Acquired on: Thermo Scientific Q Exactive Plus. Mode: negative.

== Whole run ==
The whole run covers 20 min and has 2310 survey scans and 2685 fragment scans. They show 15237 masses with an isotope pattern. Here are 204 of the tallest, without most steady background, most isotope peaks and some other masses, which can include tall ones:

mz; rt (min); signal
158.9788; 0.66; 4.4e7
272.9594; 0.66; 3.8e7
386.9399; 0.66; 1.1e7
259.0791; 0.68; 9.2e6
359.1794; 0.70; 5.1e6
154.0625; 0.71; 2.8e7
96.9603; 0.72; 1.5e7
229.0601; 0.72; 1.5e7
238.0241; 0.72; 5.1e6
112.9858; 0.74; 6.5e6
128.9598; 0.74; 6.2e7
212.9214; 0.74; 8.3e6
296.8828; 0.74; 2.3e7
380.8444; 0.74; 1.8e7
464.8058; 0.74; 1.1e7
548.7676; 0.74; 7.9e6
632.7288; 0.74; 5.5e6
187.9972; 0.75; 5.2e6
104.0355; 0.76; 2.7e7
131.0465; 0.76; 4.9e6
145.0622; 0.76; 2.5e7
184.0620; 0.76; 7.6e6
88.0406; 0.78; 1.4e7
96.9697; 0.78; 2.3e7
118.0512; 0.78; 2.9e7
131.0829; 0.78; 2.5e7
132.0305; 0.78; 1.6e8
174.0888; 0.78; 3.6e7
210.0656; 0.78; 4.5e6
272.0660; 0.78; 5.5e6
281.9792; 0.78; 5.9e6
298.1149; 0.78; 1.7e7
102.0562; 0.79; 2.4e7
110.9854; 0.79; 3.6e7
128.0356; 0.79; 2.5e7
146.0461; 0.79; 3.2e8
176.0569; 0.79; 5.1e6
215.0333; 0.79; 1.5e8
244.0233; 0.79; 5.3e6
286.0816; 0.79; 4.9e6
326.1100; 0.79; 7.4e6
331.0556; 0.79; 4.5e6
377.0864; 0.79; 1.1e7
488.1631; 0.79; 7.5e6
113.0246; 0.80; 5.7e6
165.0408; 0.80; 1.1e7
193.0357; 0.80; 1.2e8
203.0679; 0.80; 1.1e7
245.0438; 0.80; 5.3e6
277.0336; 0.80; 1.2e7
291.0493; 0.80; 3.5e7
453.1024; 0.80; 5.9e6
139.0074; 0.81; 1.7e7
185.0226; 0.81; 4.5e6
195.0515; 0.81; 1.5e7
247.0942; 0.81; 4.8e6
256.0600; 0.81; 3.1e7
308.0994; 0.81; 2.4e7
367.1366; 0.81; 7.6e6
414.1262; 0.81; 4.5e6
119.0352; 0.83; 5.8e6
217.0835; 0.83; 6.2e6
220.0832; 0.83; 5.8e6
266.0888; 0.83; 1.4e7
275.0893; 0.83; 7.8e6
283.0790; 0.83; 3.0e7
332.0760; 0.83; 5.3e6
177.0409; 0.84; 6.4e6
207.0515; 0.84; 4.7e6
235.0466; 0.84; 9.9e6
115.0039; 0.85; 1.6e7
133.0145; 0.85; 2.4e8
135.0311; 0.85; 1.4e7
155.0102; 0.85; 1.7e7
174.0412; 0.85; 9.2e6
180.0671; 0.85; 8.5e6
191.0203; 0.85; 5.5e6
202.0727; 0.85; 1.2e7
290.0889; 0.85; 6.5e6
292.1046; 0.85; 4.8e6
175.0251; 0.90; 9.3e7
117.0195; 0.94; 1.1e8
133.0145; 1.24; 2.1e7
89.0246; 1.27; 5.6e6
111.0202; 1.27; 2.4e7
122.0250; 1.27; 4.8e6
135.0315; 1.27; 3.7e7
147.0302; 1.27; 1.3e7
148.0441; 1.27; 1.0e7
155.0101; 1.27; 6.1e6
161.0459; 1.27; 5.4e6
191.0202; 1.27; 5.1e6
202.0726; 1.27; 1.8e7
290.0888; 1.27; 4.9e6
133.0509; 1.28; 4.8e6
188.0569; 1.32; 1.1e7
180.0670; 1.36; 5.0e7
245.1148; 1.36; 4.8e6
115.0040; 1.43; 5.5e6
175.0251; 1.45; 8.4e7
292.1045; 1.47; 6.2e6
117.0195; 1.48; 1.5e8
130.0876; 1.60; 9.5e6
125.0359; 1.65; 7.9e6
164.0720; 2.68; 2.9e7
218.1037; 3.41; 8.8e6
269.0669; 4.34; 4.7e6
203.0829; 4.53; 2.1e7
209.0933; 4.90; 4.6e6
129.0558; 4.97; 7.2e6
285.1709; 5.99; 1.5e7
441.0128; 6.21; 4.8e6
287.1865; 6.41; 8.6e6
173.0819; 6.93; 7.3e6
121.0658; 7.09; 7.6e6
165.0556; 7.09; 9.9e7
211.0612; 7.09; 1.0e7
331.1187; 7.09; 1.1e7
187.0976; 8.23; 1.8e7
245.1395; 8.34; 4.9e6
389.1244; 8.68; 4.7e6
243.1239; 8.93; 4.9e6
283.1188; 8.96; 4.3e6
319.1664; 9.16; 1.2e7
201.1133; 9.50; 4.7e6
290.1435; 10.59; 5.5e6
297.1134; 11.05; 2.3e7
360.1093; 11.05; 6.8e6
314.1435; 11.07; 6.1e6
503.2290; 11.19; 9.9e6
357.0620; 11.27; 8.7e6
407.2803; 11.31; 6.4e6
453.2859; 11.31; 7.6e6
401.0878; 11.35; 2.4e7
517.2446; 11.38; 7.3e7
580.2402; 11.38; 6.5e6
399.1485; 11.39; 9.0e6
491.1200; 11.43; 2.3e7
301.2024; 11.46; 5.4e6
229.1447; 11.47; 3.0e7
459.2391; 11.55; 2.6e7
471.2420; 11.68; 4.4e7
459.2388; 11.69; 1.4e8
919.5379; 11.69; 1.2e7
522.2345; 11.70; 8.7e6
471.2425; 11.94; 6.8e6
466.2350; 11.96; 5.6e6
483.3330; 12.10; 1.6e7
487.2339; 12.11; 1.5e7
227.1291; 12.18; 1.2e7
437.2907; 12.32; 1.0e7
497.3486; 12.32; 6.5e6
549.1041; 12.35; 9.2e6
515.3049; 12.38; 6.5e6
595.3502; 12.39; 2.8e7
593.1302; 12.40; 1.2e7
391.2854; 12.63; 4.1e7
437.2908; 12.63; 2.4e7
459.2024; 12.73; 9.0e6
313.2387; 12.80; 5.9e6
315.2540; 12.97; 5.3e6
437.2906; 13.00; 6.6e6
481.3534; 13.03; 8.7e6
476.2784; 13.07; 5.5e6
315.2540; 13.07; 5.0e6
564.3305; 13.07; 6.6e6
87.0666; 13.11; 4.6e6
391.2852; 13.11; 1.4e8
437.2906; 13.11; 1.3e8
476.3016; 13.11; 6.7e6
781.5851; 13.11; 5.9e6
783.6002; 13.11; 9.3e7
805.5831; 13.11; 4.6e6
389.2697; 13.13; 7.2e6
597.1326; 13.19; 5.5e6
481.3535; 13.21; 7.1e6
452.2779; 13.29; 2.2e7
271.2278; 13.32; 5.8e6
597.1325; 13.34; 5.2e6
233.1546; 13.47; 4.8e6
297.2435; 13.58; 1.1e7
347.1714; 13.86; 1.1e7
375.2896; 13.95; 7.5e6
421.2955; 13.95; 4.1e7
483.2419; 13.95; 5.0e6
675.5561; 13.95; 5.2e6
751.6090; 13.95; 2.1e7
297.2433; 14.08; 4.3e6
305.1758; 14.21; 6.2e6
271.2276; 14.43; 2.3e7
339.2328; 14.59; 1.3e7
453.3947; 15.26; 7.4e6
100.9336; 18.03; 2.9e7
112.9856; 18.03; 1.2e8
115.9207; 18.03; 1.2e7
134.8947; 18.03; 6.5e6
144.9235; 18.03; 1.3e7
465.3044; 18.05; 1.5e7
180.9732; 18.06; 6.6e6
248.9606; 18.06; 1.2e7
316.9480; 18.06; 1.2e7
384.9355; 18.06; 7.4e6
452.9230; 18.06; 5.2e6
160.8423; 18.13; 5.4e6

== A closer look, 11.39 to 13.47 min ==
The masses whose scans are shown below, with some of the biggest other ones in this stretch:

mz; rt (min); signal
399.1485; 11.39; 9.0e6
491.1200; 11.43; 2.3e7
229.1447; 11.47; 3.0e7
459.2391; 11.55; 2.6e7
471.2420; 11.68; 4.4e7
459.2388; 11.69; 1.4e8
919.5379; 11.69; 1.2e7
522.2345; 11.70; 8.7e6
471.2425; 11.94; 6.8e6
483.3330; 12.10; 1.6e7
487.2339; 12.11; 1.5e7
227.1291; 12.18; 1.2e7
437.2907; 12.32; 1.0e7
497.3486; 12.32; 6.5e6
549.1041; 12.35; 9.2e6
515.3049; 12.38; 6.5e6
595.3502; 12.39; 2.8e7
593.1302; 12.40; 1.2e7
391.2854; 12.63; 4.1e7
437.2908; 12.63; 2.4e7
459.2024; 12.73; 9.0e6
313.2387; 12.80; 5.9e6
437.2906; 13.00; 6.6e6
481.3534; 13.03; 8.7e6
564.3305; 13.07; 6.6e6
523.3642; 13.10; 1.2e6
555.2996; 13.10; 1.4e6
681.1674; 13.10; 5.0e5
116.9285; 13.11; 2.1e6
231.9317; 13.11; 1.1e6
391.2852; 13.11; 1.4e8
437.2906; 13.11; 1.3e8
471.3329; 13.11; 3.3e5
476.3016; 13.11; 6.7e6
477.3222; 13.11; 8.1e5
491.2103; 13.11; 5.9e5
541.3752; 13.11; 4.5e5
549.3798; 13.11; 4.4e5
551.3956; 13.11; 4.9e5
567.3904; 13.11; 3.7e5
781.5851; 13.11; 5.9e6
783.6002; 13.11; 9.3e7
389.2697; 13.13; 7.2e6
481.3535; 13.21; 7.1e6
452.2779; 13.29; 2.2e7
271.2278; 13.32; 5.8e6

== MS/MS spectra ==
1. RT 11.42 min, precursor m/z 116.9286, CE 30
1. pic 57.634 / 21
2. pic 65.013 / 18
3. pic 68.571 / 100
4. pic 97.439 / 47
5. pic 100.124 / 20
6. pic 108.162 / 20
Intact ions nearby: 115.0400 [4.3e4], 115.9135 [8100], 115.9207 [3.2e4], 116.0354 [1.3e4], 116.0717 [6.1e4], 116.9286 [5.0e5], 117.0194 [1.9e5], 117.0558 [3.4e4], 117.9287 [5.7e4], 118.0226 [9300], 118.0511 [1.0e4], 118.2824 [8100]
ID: Reads as inorganic or metal-containing ion. A better scan would help confirm this.

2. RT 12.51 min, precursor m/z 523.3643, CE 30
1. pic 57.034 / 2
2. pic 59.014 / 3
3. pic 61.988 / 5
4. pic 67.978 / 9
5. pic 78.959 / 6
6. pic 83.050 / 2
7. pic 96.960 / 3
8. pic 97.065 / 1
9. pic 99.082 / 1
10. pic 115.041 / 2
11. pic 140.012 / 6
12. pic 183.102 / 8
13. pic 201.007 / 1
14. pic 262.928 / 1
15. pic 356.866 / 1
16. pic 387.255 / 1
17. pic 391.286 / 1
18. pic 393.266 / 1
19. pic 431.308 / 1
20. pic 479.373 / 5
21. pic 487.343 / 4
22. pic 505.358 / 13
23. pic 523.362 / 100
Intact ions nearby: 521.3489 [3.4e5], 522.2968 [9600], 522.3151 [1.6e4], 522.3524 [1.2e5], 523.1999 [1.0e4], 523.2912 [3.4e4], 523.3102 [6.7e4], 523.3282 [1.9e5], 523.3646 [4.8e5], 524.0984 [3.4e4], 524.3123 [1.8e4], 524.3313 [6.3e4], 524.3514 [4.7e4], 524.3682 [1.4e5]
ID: Tentative composition C30H51O7-.

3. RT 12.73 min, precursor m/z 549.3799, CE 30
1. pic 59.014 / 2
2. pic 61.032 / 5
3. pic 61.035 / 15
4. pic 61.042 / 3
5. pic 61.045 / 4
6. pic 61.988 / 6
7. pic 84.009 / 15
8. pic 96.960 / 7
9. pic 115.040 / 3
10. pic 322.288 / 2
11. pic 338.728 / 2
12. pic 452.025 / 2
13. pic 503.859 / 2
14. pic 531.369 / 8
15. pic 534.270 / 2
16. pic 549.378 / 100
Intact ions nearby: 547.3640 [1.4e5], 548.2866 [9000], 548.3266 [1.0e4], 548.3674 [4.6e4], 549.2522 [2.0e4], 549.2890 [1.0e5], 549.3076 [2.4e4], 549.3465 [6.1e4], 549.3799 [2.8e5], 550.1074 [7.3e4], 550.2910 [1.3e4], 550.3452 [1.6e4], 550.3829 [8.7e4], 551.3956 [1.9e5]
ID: Tentative composition C32H53O7-. This ion alone may not settle the call. The spectrum may be mixed.

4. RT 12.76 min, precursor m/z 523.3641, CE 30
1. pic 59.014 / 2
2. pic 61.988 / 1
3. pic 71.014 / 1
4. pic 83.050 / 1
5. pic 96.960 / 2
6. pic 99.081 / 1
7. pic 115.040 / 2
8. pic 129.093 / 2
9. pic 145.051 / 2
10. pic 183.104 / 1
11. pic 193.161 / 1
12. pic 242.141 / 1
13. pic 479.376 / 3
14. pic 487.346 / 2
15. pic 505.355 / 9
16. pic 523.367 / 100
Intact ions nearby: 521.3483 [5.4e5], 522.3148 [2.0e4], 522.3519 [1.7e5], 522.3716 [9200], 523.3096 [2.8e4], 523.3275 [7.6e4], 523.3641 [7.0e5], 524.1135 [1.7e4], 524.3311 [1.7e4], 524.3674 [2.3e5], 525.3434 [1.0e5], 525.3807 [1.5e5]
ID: Tentative composition C30H51O7-.
Assigned peaks:
- 523.367 C30H51O7- precursor
- 505.355 C30H49O6- (loss of H2O)
- 479.376 C29H51O5- (loss of CO2)
- 193.161 C13H21O-
- 145.051 C6H9O4-
- 129.093 C7H13O2-
- 115.040 C5H7O3-
- 99.081 C6H11O-
- 83.050 C5H7O-
- 71.014 C3H3O2-
- 59.014 C2H3O2-

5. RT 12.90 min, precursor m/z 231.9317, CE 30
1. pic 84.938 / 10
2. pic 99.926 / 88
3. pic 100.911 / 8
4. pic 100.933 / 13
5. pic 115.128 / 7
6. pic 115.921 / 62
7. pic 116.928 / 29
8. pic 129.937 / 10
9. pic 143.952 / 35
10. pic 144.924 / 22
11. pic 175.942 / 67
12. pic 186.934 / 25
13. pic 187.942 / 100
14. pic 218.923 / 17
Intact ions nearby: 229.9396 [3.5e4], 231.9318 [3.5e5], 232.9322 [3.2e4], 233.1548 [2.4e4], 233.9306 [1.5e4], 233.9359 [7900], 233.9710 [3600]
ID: Reads as inorganic or metal-containing ion.

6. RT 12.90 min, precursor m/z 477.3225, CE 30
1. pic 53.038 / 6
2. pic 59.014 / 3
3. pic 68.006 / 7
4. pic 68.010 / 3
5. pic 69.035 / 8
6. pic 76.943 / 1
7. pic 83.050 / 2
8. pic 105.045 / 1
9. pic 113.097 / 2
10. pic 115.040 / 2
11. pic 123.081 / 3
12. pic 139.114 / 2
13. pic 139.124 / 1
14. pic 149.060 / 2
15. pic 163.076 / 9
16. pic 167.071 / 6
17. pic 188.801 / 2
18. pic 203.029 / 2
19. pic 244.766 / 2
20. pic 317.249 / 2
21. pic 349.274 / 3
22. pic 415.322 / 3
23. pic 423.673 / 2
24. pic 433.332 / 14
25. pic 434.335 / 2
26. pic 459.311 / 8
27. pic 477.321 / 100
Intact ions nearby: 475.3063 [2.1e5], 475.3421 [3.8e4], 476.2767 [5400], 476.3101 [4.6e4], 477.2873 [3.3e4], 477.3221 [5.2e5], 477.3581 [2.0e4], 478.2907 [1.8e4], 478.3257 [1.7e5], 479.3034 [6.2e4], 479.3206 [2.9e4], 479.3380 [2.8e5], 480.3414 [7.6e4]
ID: Tentative composition C28H45O6-.
Assigned peaks:
- 477.321 C28H45O6- precursor
- 459.311 C28H43O5- (loss of H2O)
- 433.332 C27H45O4- (loss of CO2)
- 415.322 C27H43O3- (loss of CH2O3)
- 349.274 C22H37O3-
- 317.249 C21H33O2-
- 167.071 C9H11O3-
- 163.076 C10H11O2-
- 149.060 C9H9O2-
- 139.114 C9H15O-
- 123.081 C8H11O-
- 115.040 C5H7O3-
- 113.097 C7H13O-
- 83.050 C5H7O-
- 69.035 C4H5O-
- 59.014 C2H3O2-

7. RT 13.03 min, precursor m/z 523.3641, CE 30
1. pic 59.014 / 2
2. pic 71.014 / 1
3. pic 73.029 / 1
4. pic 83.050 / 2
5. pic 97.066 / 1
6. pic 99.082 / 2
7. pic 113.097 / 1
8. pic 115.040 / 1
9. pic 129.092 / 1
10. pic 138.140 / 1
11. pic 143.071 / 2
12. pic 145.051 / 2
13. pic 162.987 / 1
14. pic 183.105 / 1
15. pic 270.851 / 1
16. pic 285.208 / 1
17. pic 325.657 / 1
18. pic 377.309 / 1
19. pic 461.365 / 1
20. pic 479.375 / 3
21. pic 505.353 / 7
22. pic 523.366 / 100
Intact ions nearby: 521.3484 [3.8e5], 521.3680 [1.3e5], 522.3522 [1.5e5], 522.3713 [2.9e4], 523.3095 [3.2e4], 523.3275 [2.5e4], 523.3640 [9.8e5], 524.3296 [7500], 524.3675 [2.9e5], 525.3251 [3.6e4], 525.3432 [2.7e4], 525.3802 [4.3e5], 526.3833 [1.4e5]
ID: Tentative composition C30H51O7-.
Assigned peaks:
- 523.366 C30H51O7- precursor
- 505.353 C30H49O6- (loss of H2O)
- 479.375 C29H51O5- (loss of CO2)
- 461.365 C29H49O4- (loss of CH2O3)
- 285.208 C16H29O4-
- 145.051 C6H9O4-
- 143.071 C7H11O3-
- 129.092 C7H13O2-
- 115.040 C5H7O3-
- 113.097 C7H13O-
- 99.082 C6H11O-
- 97.066 C6H9O-
- 83.050 C5H7O-
- 73.029 C3H5O2-
- 71.014 C3H3O2-
- 59.014 C2H3O2-

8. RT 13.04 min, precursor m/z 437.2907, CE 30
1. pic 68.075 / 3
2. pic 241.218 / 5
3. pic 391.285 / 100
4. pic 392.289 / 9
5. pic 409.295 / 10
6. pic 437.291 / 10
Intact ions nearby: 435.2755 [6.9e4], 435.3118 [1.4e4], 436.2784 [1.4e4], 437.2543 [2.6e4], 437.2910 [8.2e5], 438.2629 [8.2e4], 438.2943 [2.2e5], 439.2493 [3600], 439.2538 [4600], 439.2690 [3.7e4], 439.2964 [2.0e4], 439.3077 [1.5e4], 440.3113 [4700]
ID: Composition C25H41O6-; not identified further.
Assigned peaks:
- 437.291 C25H41O6- precursor
- 409.295 C24H41O5- (loss of CO)
- 391.285 C24H39O4- (loss of CH2O2)
- 241.218 C15H29O2-

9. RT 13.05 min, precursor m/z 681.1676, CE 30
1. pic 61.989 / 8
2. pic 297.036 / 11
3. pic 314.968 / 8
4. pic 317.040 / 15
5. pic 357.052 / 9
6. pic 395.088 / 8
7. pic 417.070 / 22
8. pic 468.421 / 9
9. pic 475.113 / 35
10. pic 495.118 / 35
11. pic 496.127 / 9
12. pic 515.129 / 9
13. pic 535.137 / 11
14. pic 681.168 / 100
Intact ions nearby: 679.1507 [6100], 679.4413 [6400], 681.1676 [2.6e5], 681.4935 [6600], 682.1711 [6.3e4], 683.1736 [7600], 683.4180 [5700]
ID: Candidate ion formulas, none certain: C24H34N4O17P-, score 0.12.

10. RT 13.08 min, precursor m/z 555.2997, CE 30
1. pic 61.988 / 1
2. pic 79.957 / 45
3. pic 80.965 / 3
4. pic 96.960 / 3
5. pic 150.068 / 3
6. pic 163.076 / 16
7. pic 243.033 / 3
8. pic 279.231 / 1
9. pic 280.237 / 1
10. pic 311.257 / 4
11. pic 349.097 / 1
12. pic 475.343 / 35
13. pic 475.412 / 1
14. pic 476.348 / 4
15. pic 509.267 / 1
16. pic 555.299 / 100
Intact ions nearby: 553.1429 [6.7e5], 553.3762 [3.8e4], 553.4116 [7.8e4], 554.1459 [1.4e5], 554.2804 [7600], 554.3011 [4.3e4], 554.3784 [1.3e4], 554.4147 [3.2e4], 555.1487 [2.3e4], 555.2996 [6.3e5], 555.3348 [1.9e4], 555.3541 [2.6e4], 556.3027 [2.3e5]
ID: C29H47O8S-; most likely C29H48O8S as [M-H]-. No structure assigned.
Assigned peaks:
- 555.299 C29H47O8S- precursor
- 475.343 C29H47O5- (loss of SO3)
- 243.033 C10H11O5S-
- 163.076 C10H11O2-
- 96.960 HO4S-
- 80.965 HO3S-

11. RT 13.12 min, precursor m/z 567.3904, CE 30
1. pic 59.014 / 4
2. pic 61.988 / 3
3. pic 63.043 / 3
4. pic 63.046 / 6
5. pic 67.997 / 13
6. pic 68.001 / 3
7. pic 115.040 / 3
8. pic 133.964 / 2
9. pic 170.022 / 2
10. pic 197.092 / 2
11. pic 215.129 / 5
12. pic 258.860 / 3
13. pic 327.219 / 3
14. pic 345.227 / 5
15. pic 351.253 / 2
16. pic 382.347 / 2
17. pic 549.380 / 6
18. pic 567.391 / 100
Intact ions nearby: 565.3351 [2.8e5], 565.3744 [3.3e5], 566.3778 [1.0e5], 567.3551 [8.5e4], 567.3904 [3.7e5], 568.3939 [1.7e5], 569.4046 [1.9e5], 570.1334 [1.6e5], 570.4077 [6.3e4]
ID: Neutral losses: H2O to 549.380.

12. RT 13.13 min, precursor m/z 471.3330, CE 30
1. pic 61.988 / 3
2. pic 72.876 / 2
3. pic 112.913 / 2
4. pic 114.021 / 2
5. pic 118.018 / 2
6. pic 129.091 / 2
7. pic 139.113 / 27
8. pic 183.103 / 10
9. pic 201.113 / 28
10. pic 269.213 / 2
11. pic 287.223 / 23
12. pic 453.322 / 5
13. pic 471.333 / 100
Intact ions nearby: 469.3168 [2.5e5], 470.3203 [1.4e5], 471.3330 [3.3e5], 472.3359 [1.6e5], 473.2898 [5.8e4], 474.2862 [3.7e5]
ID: Composition C26H47O7-; not identified further.
Assigned peaks:
- 471.333 C26H47O7- precursor
- 453.322 C26H45O6- (loss of H2O)
- 287.223 C16H31O4-
- 269.213 C16H29O3-
- 201.113 C10H17O4-
- 183.103 C10H15O3-
- 139.113 C9H15O-
- 129.091 C7H13O2-

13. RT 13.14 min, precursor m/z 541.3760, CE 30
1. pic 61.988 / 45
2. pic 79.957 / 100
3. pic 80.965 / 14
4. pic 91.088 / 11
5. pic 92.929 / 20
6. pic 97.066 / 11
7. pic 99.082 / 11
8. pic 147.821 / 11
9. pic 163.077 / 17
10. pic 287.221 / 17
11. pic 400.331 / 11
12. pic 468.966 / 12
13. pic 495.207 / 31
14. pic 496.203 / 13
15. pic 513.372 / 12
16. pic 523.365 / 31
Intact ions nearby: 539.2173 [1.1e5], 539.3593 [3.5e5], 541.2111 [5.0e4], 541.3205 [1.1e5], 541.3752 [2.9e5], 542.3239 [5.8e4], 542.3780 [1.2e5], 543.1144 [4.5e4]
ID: Neutral losses: H2O to 523.365.

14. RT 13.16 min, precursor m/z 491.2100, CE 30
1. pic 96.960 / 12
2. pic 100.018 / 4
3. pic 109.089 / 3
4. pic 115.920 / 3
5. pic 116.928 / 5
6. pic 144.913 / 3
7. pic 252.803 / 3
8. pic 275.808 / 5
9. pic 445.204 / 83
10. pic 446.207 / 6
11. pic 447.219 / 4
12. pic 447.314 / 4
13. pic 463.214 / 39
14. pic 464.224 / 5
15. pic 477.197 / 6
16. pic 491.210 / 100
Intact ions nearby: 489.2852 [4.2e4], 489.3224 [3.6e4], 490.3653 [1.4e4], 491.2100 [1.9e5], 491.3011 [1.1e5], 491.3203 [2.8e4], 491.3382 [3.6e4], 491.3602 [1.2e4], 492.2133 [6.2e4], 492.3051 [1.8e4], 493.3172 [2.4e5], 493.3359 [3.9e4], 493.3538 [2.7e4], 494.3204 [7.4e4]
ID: Neutral losses: CO to 463.214, CH2O2 to 445.204. Candidate ion formulas, none certain: C29H31O7-, score 0.30.

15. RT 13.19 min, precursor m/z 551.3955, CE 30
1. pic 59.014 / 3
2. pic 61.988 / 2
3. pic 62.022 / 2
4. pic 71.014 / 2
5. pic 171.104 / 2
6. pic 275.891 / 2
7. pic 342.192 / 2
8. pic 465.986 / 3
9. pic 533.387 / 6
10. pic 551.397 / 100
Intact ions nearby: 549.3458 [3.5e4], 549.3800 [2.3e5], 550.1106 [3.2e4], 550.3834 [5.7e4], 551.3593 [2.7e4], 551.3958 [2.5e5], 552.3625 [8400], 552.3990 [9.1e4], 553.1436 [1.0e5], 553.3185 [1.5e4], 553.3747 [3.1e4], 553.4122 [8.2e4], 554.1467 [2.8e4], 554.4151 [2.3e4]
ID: Tentative composition C32H55O7-.
Assigned peaks:
- 551.397 C32H55O7- precursor
- 533.387 C32H53O6- (loss of H2O)
- 171.104 C9H15O3-
- 71.014 C3H3O2-
- 59.014 C2H3O2-

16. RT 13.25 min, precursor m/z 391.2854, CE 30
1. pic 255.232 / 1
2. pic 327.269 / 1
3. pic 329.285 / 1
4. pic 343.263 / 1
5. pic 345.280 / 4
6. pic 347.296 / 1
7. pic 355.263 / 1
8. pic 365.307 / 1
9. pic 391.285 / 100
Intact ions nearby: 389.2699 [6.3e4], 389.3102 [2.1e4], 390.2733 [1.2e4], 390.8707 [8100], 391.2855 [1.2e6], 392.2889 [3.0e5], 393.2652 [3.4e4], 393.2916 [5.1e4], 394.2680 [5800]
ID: This mass peaks at the same time as that of scan 8, whose fragments include this mass, so it may be a piece formed before the scan. Without that clue: C24H40O4, seen as [M-H]-. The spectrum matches Deoxycholic acid, CC(CCC(=O)O)C1CCC2C3CCC4CC(O)CCC4(C)C3CC(O)C12C (MSI level 2). Ambiguous: ChenoDeoxyCholic acid (CC(CCC(=O)O)C1CCC2C3C(O)CC4CC(O)CCC4(C)C3CCC12C) fits too.
Assigned peaks:
- 391.285 C24H39O4- precursor
- 355.263 C24H35O2- (loss of 2 H2O)
- 347.296 C23H39O2- (loss of CO2)
- 345.280 C23H37O2- (loss of CH2O2)
- 343.263 C23H35O2- (loss of CH4O2)
- 329.285 C23H37O- (loss of CH2O3)
- 327.269 C23H35O- (loss of CH2O2 + H2O)

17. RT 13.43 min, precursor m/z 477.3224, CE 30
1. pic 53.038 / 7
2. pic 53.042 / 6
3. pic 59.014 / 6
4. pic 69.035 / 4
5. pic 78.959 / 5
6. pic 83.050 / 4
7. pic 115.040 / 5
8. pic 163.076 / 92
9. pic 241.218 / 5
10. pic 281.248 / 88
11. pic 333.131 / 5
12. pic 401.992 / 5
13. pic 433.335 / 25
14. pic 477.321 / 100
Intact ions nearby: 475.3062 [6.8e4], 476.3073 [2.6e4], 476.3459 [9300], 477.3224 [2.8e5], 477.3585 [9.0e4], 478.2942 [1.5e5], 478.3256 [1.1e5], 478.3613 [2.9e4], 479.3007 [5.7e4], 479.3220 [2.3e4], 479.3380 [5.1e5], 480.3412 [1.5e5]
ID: Tentative composition C28H45O6-.
Assigned peaks:
- 477.321 C28H45O6- precursor
- 281.248 C18H33O2-
- 241.218 C15H29O2-
- 163.076 C10H11O2-
- 115.040 C5H7O3-
- 83.050 C5H7O-
- 69.035 C4H5O-
- 59.014 C2H3O2-

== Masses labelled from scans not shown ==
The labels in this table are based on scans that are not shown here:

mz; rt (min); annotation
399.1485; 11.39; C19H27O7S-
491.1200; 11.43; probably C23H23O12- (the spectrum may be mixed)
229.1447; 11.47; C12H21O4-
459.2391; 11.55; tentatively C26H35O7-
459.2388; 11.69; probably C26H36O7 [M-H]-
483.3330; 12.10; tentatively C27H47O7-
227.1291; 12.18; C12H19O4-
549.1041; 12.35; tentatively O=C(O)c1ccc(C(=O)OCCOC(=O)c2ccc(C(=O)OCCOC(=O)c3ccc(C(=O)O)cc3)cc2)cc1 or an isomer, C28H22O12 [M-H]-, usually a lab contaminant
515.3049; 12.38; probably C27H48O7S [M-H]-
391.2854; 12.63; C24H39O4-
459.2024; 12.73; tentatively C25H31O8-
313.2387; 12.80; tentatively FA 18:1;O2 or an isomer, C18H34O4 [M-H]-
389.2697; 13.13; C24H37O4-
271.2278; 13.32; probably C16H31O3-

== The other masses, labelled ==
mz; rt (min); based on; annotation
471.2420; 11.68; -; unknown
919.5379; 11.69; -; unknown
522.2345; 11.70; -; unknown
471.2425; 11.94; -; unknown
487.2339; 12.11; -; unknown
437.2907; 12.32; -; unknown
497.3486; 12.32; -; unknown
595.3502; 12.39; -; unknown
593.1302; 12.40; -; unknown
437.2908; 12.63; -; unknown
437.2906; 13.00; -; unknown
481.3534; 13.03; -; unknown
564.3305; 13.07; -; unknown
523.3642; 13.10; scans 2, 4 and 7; tentatively C30H51O7-
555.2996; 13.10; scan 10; probably C29H48O8S [M-H]-
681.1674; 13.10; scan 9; unknown
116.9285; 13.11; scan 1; probably an inorganic or metal-containing ion
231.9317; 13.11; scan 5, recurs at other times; probably an inorganic or metal-containing ion (perhaps background, or a peak's tail)
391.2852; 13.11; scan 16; putatively Deoxycholic acid or an isomer, C24H40O4 [M-H]-
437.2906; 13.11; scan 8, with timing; probably [M+HCOO]- of the molecule that gives 391.2852 (putatively Deoxycholic acid or an isomer)
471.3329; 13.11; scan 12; C26H47O7-
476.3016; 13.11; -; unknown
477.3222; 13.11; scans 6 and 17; tentatively C28H45O6-
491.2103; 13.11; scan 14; unknown
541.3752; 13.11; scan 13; unknown
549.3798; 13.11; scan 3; tentatively C32H53O7- (the spectrum may be mixed)
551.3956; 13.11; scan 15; tentatively C32H55O7-
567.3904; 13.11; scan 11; unknown
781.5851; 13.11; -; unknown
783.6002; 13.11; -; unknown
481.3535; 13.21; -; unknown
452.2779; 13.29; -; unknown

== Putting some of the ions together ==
- At 13.11 min, 2 masses probably come from one molecule, putatively Deoxycholic acid or an isomer (C24H40O4): 391.2852 [M-H]- and 437.2906 [M+HCOO]-.